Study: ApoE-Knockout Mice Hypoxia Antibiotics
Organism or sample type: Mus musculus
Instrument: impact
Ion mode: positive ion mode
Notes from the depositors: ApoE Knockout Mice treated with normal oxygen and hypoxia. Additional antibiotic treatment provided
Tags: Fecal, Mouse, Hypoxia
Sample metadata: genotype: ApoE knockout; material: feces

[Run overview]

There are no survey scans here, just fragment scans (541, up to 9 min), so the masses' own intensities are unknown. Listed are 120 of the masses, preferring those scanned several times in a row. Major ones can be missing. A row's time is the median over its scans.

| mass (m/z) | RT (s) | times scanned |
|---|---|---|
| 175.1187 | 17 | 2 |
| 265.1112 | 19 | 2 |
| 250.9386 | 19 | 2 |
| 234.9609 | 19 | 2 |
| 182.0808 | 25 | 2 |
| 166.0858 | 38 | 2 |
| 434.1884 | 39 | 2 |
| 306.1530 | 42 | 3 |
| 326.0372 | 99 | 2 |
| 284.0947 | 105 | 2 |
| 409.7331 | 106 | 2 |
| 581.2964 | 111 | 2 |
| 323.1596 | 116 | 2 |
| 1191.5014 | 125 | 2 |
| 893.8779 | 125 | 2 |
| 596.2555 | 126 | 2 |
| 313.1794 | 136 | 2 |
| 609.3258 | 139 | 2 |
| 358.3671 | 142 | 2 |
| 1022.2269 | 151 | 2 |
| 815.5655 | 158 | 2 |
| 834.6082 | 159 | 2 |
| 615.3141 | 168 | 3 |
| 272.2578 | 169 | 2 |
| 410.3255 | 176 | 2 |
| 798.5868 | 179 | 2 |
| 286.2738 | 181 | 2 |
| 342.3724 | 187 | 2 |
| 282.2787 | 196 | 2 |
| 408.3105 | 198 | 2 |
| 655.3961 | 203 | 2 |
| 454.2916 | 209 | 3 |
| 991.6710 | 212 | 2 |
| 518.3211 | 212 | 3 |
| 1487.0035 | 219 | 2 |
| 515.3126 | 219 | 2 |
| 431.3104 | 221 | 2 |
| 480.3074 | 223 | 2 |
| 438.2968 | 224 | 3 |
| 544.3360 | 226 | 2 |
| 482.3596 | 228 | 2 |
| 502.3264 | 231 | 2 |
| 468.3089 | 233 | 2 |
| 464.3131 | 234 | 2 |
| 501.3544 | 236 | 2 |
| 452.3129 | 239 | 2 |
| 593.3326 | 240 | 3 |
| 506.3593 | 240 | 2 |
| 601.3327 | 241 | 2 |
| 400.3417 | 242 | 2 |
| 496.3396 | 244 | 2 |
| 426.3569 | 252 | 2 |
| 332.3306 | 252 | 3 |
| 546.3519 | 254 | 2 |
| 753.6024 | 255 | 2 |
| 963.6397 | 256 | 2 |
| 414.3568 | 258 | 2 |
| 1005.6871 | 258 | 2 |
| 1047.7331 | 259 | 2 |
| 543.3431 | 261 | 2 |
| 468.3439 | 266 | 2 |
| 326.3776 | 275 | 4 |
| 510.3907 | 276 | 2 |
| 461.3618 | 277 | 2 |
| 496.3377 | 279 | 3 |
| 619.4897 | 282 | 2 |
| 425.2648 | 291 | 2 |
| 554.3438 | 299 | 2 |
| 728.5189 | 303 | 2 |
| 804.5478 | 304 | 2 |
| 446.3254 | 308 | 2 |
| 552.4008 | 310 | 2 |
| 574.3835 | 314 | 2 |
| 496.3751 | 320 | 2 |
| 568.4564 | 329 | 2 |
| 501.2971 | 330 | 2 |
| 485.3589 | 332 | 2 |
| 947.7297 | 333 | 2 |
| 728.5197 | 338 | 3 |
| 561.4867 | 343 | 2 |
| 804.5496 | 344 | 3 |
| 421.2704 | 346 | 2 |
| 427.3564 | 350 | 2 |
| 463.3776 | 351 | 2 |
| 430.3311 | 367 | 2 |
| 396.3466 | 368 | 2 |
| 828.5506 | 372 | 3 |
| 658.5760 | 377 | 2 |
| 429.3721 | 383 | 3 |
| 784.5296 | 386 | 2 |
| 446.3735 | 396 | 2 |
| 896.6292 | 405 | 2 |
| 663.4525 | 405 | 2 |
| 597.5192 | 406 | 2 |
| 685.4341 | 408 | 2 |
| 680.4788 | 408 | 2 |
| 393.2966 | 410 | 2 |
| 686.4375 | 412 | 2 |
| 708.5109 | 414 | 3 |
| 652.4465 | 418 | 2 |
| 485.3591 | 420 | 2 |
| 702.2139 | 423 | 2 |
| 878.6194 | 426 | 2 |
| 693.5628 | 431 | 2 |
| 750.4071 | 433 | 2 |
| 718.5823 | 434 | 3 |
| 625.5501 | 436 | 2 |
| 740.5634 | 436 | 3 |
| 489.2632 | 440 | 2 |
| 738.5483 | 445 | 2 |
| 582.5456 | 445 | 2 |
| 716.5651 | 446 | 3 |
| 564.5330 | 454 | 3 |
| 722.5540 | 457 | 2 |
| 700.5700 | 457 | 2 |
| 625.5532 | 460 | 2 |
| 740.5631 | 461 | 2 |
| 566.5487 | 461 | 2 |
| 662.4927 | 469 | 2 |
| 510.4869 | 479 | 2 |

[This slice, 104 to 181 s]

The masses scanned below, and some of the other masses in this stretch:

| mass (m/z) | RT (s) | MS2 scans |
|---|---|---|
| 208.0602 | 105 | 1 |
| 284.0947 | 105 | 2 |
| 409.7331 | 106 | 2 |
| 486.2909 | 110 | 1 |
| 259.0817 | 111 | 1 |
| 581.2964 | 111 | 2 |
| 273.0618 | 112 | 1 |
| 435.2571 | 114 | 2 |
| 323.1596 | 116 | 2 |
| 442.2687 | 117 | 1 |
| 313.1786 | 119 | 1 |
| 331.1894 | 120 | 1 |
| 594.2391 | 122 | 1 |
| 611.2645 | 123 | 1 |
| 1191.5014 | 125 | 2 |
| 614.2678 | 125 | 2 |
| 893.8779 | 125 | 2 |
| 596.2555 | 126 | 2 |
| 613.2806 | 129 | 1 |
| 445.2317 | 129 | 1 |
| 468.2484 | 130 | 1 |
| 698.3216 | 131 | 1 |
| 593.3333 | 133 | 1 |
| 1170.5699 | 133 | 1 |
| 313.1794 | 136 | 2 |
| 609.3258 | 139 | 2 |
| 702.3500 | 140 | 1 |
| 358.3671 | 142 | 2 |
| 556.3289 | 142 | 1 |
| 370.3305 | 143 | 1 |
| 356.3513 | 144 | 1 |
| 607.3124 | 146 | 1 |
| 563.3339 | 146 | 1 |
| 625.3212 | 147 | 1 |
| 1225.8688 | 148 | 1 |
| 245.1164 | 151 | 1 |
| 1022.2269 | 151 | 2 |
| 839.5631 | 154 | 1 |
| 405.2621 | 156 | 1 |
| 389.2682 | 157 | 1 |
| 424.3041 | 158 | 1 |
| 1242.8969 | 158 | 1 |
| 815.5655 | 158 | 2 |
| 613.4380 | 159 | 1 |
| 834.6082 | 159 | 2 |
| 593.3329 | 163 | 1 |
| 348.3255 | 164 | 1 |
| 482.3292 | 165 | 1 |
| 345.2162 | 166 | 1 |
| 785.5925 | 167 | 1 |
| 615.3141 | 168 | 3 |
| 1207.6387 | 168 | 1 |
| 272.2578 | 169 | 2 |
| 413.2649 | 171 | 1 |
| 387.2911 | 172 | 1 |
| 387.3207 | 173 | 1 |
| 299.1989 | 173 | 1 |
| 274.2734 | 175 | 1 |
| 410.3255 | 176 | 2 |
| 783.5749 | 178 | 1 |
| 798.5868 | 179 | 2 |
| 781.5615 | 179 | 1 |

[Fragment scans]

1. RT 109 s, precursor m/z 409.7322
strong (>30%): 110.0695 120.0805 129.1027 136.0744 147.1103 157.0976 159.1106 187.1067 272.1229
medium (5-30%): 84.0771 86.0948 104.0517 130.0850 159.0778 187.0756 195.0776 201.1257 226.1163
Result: Fragments with one fitting formula: 120.0805 C8H10N+. Commonly read as 120.0805 (phenylalanine immonium), though other structures fit.

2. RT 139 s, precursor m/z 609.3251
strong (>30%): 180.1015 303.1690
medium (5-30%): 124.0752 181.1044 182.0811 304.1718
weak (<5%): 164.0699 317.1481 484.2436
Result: C33H45N4O7+; most likely C33H44N4O7 as [M+H]+. No structure assigned. Likely class: Tetrapyrroles and derivatives.
Peaks: 124.0752: C7H10NO+ | 180.1015: C10H14NO2+ | 182.0811: C9H12NO3+ | 303.1690: C17H23N2O3+

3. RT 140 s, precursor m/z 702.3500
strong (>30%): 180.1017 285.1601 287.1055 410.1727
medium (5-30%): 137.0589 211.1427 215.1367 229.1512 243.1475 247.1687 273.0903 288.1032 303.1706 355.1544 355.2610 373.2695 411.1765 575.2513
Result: Formula candidates: C41H47F3N3O4+ 0.83. Top candidate: [M+H]+ of C41H46F3N3O4. If C41H47F3N3O4+: fragments: 575.2513 C39H34F3O+, 355.2610 C24H35O2+, 303.1706 C14H24FN2O4+, 288.1032 C13H16F2NO4+, 243.1475 C15H19N2O+, 229.1512 C9H20F3N2O+, 211.1427 C11H19N2O2+, 137.0589 C8H9O2+.

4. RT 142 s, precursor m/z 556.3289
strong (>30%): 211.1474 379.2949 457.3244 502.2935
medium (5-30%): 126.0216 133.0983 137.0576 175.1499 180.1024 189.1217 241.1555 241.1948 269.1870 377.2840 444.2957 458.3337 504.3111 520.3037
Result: Ion formula C29H50NO7S+; adduct and structure open. A better scan would help confirm this.

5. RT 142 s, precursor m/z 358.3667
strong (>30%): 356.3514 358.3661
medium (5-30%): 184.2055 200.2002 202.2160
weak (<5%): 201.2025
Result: C22H48NO2+; most likely C22H48NO2 as [M]+. No structure assigned.

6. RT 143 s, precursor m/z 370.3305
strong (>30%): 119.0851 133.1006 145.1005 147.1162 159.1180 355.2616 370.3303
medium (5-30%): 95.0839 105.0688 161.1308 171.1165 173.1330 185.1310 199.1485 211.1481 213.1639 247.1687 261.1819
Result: Ion formula probably C22H44NO3+. A better scan would help confirm this.

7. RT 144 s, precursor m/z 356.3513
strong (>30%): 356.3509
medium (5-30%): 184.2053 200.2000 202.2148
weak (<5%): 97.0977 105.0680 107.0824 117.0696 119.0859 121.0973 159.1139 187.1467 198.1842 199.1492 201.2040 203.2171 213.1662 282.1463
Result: Ion formula probably C22H46NO2+.
Peaks: 119.0859: C9H11+ | 184.2053: C12H26N+ | 198.1842: C12H24NO+ | 200.2000: C12H26NO+ | 202.2148: C12H28NO+ | 356.3509: precursor

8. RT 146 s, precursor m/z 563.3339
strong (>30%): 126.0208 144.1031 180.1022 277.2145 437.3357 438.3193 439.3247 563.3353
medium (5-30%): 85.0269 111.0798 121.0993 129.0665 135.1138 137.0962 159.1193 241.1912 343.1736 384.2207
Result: Ion formula probably C27H51N2O8S+. A better scan would help confirm this.
Peaks: 111.0798: C7H11O+ | 126.0208: C2H8NO3S+ | 137.0962: C9H13O+ | 159.1193: C9H19S+ | 277.2145: C18H29O2+ | 343.1736: C17H27O7+ | 437.3357: C25H45N2O4+ | 438.3193: C25H44NO5+ | 563.3353: precursor
Chance of each structure for C27H50N2O8S [M+H]+: C[N+](C)(C)CC(CC(=O)[O-])OC(=O)CCCCCCCC=CCCCCCCCC(=O)NCCS(=O)(=O)O (in silico), p=0.11 | something else, p=0.89

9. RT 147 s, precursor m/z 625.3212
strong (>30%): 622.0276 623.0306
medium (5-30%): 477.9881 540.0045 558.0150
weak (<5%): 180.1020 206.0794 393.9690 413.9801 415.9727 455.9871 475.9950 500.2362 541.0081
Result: Ion formula probably C33H45N4O8+. This ion alone may not settle the call. Some main peaks are unassigned, so the spectrum may be mixed.

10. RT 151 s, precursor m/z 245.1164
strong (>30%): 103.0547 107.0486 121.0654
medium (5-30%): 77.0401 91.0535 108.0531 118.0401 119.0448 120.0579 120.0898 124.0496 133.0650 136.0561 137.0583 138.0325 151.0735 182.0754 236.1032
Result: Ion formula C15H17O3+; adduct and structure open.
Peaks: 91.0535: C7H7+ | 107.0486: C7H7O+ | 118.0401: C8H6O+• | 133.0650: C9H9O+ | 137.0583: C8H9O2+
Chance of each structure for C15H16O3 [M+H]+: Batatasin IV, COc1cc(O)cc(CCc2ccccc2O)c1, p=0.18 | batatasin III, COc1cc(O)cc(CCc2cccc(O)c2)c1, p=0.05 | something else, p=0.77

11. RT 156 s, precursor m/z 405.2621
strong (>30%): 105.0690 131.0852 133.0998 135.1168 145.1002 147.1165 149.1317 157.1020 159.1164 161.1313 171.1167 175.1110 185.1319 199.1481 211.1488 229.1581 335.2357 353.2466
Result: Ion formula C24H37O5+; adduct and structure open. Likely class: Steroids and steroid derivatives.
Peaks: 105.0690: C8H9+ | 131.0852: C10H11+ | 133.0998: C10H13+ | 135.1168: C10H15+ | 145.1002: C11H13+ | 147.1165: C11H15+ | 149.1317: C11H17+ | 159.1164: C12H15+ | 161.1313: C12H17+ | 171.1167: C13H15+ | 175.1110: C12H15O+ | 185.1319: C14H17+ | 199.1481: C15H19+ | 229.1581: C16H21O+

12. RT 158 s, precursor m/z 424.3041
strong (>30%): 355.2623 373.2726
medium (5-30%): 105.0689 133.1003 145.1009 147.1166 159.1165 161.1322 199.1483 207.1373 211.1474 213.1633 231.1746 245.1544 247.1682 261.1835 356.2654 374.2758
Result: Ion formula probably C24H42NO5+.

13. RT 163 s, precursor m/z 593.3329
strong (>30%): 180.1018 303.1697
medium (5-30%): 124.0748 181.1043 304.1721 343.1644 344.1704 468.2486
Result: [M+H]+ of C33H44N4O6; best candidate, uncertain: Urobilinogen, CCC1=C(C)C(Cc2[nH]c(Cc3[nH]c(CC4NC(=O)C(C)=C4CC)c(C)c3CCC(=O)O)c(CCC(=O)O)c2C)NC1=O. Likely class: Tetrapyrroles and derivatives.
Peaks: 124.0748: C7H10NO+ | 180.1018: C10H14NO2+ | 303.1697: C17H23N2O3+ | 343.1644: C19H23N2O4+
Chance of each structure for C33H44N4O6 [M+H]+: Urobilinogen, CCC1=C(C)C(Cc2[nH]c(Cc3[nH]c(CC4NC(=O)C(C)=C4CC)c(C)c3CCC(=O)O)c(CCC(=O)O)c2C)NC1=O, p=0.65 | CCC1=C(C)C(Cc2[nH]c(Cc3[nH]c(CC4NC(=O)C(CC)=C4C)c(C)c3CCC(=O)O)c(CCC(=O)O)c2C)NC1=O, p=0.06 | something else, p=0.29

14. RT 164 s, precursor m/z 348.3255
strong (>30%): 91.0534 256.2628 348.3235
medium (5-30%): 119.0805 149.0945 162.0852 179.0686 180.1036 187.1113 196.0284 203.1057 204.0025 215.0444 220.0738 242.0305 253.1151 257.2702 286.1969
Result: Ion formula C23H42NO+; adduct and structure open. Likely class: Benzene and substituted derivatives.
Peaks: 91.0534: C7H7+ | 149.0945: C10H13O+ | 256.2628: C16H34NO+ | 348.3235: precursor

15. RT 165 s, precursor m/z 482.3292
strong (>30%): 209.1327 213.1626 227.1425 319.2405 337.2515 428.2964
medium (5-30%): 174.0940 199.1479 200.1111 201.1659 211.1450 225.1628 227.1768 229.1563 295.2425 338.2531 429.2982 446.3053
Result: [M+H]+ of C27H47NO4S; best candidate, uncertain: CSCCNC(=O)CCC(C)C1CCC2C3C(O)CC4CC(O)CCC4(C)C3CC(O)C12C. Likely class: Steroids and steroid derivatives.
Peaks: 174.0940: C8H16NOS+ | 199.1479: C15H19+ | 201.1659: C12H25S+ | 213.1626: C16H21+ | 225.1628: C17H21+ | 227.1425: C16H19O+ | 319.2405: C24H31+ | 337.2515: C24H33O+ | 428.2964: C27H42NOS+ | 446.3053: C27H44NO2S+
Chance of each structure for C27H47NO4S [M+H]+: CSCCNC(=O)CCC(C)C1CCC2C3C(O)CC4CC(O)CCC4(C)C3CC(O)C12C, p=0.51 | CSCCNC(=O)CCC(C)C1CCC2C3C(O)C(O)C4CC(O)CCC4(C)C3CCC12C, p=0.09 | something else, p=0.40

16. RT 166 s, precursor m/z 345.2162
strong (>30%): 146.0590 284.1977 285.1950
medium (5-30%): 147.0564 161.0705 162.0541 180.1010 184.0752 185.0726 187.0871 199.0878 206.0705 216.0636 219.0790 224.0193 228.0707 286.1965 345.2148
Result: Ion formula probably C20H29N2O3+. A better scan would help confirm this.

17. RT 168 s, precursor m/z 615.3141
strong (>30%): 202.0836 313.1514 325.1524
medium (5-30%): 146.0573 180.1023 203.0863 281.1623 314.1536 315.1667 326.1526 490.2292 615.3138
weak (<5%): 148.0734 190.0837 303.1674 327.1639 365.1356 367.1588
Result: Comes out with scan 13, and together they fit one molecule, C33H44N4O6, as [M+H]+ there and [M+Na]+ here. [M+Na]+ of C33H44N4O6; best candidate, uncertain: Urobilinogen, CCC1=C(C)C(Cc2[nH]c(Cc3[nH]c(CC4NC(=O)C(C)=C4CC)c(C)c3CCC(=O)O)c(CCC(=O)O)c2C)NC1=O. Likely class: Tetrapyrroles and derivatives.
Peaks: 146.0573: C7H9NNaO+ | 202.0836: C10H13NNaO2+ | 281.1623: C18H21N2O+ | 313.1514: C16H22N2NaO3+ | 315.1667: C16H24N2NaO3+ | 325.1524: C19H21N2O3+ | 326.1526: C23H20NO+ | 327.1639: C14H23N4O5+ | 490.2292: C26H33N3NaO5+ | 615.3138: precursor
Chance of each structure for C33H44N4O6 [M+Na]+: Urobilinogen, CCC1=C(C)C(Cc2[nH]c(Cc3[nH]c(CC4NC(=O)C(C)=C4CC)c(C)c3CCC(=O)O)c(CCC(=O)O)c2C)NC1=O, p=0.56 | CCC1=C(C)C(Cc2[nH]c(Cc3[nH]c(CC4NC(=O)C(CC)=C4C)c(C)c3CCC(=O)O)c(CCC(=O)O)c2C)NC1=O, p=0.16 | something else, p=0.28

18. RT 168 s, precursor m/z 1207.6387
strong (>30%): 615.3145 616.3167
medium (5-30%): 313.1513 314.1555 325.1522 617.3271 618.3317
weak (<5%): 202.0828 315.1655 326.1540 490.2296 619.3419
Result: Comes out with scan 13, and the two masses fit one molecule, C33H44N4O6, as [M+H]+ there and [2M+Na]+ here. That would make the ion C66H88N8NaO12+.

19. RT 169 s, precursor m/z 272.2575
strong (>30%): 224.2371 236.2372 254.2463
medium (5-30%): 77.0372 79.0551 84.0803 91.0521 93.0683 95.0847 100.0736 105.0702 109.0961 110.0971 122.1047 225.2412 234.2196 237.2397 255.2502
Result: C16H34NO2+; most likely C16H33NO2 as [M+H]+. No structure assigned. A better scan would help confirm this.
Peaks: 84.0803: C5H10N+ | 95.0847: C7H11+ | 105.0702: C8H9+ | 224.2371: C15H30N+ | 254.2463: C16H32NO+

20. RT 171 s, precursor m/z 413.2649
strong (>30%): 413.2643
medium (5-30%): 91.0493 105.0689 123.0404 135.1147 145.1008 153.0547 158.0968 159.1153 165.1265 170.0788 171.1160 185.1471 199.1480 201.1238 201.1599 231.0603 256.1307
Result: Ion formula probably C24H38NaO4+.

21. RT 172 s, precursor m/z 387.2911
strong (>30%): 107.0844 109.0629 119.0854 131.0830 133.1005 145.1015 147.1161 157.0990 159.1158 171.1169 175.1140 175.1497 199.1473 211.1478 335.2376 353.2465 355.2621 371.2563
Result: Ion formula probably C21H40NO5+. The selected precursor is its M+1 isotope peak.

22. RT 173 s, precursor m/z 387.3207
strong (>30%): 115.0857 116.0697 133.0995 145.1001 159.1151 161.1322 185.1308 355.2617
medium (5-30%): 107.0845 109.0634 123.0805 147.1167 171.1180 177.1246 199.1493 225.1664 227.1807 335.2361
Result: Ion formula probably C21H43N2O4+. This ion alone may not settle the call.
Peaks: 107.0845: C8H11+ | 109.0634: C7H9O+ | 115.0857: C5H11N2O+ | 116.0697: C5H10NO2+ | 123.0805: C8H11O+ | 145.1001: C11H13+ | 147.1167: C11H15+ | 159.1151: C12H15+ | 161.1322: C12H17+ | 185.1308: C14H17+

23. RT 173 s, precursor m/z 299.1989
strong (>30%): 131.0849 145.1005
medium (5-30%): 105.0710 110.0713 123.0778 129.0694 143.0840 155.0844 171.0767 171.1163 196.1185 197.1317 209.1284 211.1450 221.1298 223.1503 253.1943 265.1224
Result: Ion formula C20H27O2+; adduct and structure open. A better scan would help confirm this.
Peaks: 129.0694: C10H9+ | 131.0849: C10H11+ | 143.0840: C11H11+ | 145.1005: C11H13+ | 155.0844: C12H11+ | 171.1163: C13H15+ | 197.1317: C15H17+ | 253.1943: C19H25+
Chance of each structure for C20H28O3 [M+H-H2O]+: CC(C)(O)c1ccc2c(c1)CCC1C(C)(C(=O)O)CCCC21C, p=0.17 | something else, p=0.83

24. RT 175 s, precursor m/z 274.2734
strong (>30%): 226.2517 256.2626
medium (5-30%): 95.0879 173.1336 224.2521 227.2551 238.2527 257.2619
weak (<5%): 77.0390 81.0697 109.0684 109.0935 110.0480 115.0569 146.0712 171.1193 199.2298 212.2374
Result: Ion formula C16H36NO2+; adduct and structure open.
Peaks: 81.0697: C6H9+ | 226.2517: C15H32N+ | 238.2527: C16H32N+ | 256.2626: C16H34NO+

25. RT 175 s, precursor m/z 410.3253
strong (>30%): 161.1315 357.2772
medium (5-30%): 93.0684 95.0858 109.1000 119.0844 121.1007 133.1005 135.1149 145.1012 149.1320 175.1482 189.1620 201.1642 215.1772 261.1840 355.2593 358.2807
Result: Ion formula C24H44NO4+; adduct and structure open. Likely class: Steroids and steroid derivatives.
Peaks: 95.0858: C7H11+ | 109.1000: C8H13+ | 119.0844: C9H11+ | 121.1007: C9H13+ | 133.1005: C10H13+ | 145.1012: C11H13+ | 149.1320: C11H17+ | 161.1315: C12H17+ | 175.1482: C13H19+ | 189.1620: C14H21+ | 357.2772: C24H37O2+
Chance of each structure for C24H40O4 [M+NH4]+: Hyodeoxycholic acid, CC(CCC(=O)O)C1CCC2C3CC(O)C4CC(O)CCC4(C)C3CCC12C, p=0.08 | Deoxycholic acid, CC(CCC(=O)O)C1CCC2C3CCC4CC(O)CCC4(C)C3CC(O)C12C, p=0.07 | Isodeoxycholic acid, CC(CCC(=O)O)C1CCC2C3C(O)CC4CCCCC4(C)C3CC(O)C12C, p=0.05 | something else, p=0.80

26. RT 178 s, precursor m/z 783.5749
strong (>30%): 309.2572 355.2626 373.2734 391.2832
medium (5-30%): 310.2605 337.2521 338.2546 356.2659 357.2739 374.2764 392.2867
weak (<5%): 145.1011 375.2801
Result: Ion formula probably C48H79O8+. A better scan would help confirm this.
Peaks: 309.2572: C23H33+ | 337.2521: C24H33O+ | 355.2626: C24H35O2+ | 391.2832: C24H39O4+

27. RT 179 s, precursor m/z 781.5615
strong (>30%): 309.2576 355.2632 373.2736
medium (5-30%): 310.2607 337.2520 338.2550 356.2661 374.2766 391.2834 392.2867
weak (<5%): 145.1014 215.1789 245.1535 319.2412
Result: Ion formula C48H77O8+; adduct and structure open.

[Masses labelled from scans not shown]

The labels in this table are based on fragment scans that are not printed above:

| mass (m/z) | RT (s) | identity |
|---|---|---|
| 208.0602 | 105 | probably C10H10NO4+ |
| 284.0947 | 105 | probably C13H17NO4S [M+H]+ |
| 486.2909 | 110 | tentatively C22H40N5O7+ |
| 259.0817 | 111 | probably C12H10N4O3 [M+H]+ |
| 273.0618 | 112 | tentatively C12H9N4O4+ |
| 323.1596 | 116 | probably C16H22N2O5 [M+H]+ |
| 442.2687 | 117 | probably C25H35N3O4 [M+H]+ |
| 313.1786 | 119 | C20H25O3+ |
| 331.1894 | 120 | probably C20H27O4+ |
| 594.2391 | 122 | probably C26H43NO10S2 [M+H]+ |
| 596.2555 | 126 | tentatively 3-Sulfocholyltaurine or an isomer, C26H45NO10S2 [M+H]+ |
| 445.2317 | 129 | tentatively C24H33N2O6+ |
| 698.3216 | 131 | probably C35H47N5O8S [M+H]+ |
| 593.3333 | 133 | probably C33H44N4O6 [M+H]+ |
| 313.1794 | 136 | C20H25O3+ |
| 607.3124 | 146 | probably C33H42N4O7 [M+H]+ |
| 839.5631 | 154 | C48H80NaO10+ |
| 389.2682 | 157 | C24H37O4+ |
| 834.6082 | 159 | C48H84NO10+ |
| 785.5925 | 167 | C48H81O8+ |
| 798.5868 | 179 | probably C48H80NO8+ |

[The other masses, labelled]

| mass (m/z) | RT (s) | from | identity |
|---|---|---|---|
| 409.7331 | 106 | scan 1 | unlabelled |
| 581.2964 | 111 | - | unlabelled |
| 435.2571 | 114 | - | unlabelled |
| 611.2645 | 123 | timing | probably [M+NH4]+ of the molecule that gives 594.2391 (C26H43NO10S2) |
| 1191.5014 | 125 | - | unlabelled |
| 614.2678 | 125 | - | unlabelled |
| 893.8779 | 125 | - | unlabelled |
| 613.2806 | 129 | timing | probably [M+NH4]+ of the molecule that gives 596.2555 (tentatively 3-Sulfocholyltaurine or an isomer) |
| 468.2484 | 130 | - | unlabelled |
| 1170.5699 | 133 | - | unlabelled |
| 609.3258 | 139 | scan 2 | probably C33H44N4O7 [M+H]+ |
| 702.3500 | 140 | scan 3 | unlabelled |
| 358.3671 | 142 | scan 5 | probably C22H48NO2 [M]+ |
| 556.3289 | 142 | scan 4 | probably C29H50NO7S+ |
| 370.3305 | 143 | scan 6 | tentatively C22H44NO3+ |
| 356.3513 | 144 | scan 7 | tentatively C22H46NO2+ |
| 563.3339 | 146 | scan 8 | tentatively C27H51N2O8S+ |
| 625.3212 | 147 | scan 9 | tentatively C33H45N4O8+ (the spectrum may be mixed) |
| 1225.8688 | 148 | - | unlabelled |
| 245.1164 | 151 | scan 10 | C15H17O3+ |
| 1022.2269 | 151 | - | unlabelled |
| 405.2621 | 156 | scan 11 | C24H37O5+ |
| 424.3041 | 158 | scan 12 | tentatively C24H42NO5+ |
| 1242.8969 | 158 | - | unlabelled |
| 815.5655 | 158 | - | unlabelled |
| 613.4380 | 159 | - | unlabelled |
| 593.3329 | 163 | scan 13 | tentatively Urobilinogen, C33H44N4O6 [M+H]+ |
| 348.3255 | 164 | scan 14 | C23H42NO+ |
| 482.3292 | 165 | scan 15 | tentatively CSCCNC(=O)CCC(C)C1CCC2C3C(O)CC4CC(O)CCC4(C)C3CC(O)C12C, C27H47NO4S [M+H]+ |
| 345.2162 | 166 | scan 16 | tentatively C20H29N2O3+ |
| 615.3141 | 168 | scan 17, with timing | probably [M+Na]+ of the molecule that gives 593.3329 (tentatively Urobilinogen) |
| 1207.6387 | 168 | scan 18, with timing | probably [2M+Na]+ of the molecule that gives 593.3329 (tentatively Urobilinogen) |
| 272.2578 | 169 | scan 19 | probably C16H33NO2 [M+H]+ |
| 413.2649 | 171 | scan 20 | tentatively C24H38NaO4+ |
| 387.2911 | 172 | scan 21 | perhaps an isotope peak of C21H40NO5+ |
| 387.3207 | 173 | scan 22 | tentatively C21H43N2O4+ |
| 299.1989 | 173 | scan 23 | probably C20H27O2+ |
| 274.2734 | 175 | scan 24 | C16H36NO2+ |
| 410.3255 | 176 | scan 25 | C24H44NO4+ |
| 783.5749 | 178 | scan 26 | tentatively C48H79O8+ |
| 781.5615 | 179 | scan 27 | probably C48H77O8+ |

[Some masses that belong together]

- At 122 s, 2 masses probably come from one molecule, C26H43NO10S2: 594.2391 [M+H]+ and 611.2645 [M+NH4]+.
- At 126 s, 2 masses probably come from one molecule, tentatively 3-Sulfocholyltaurine or an isomer (C26H45NO10S2): 596.2555 [M+H]+ and 613.2806 [M+NH4]+.
- At 163 s, 3 masses probably come from one molecule, tentatively Urobilinogen (C33H44N4O6): 593.3329 [M+H]+, 615.3141 [M+Na]+ and 1207.6387 [2M+Na]+.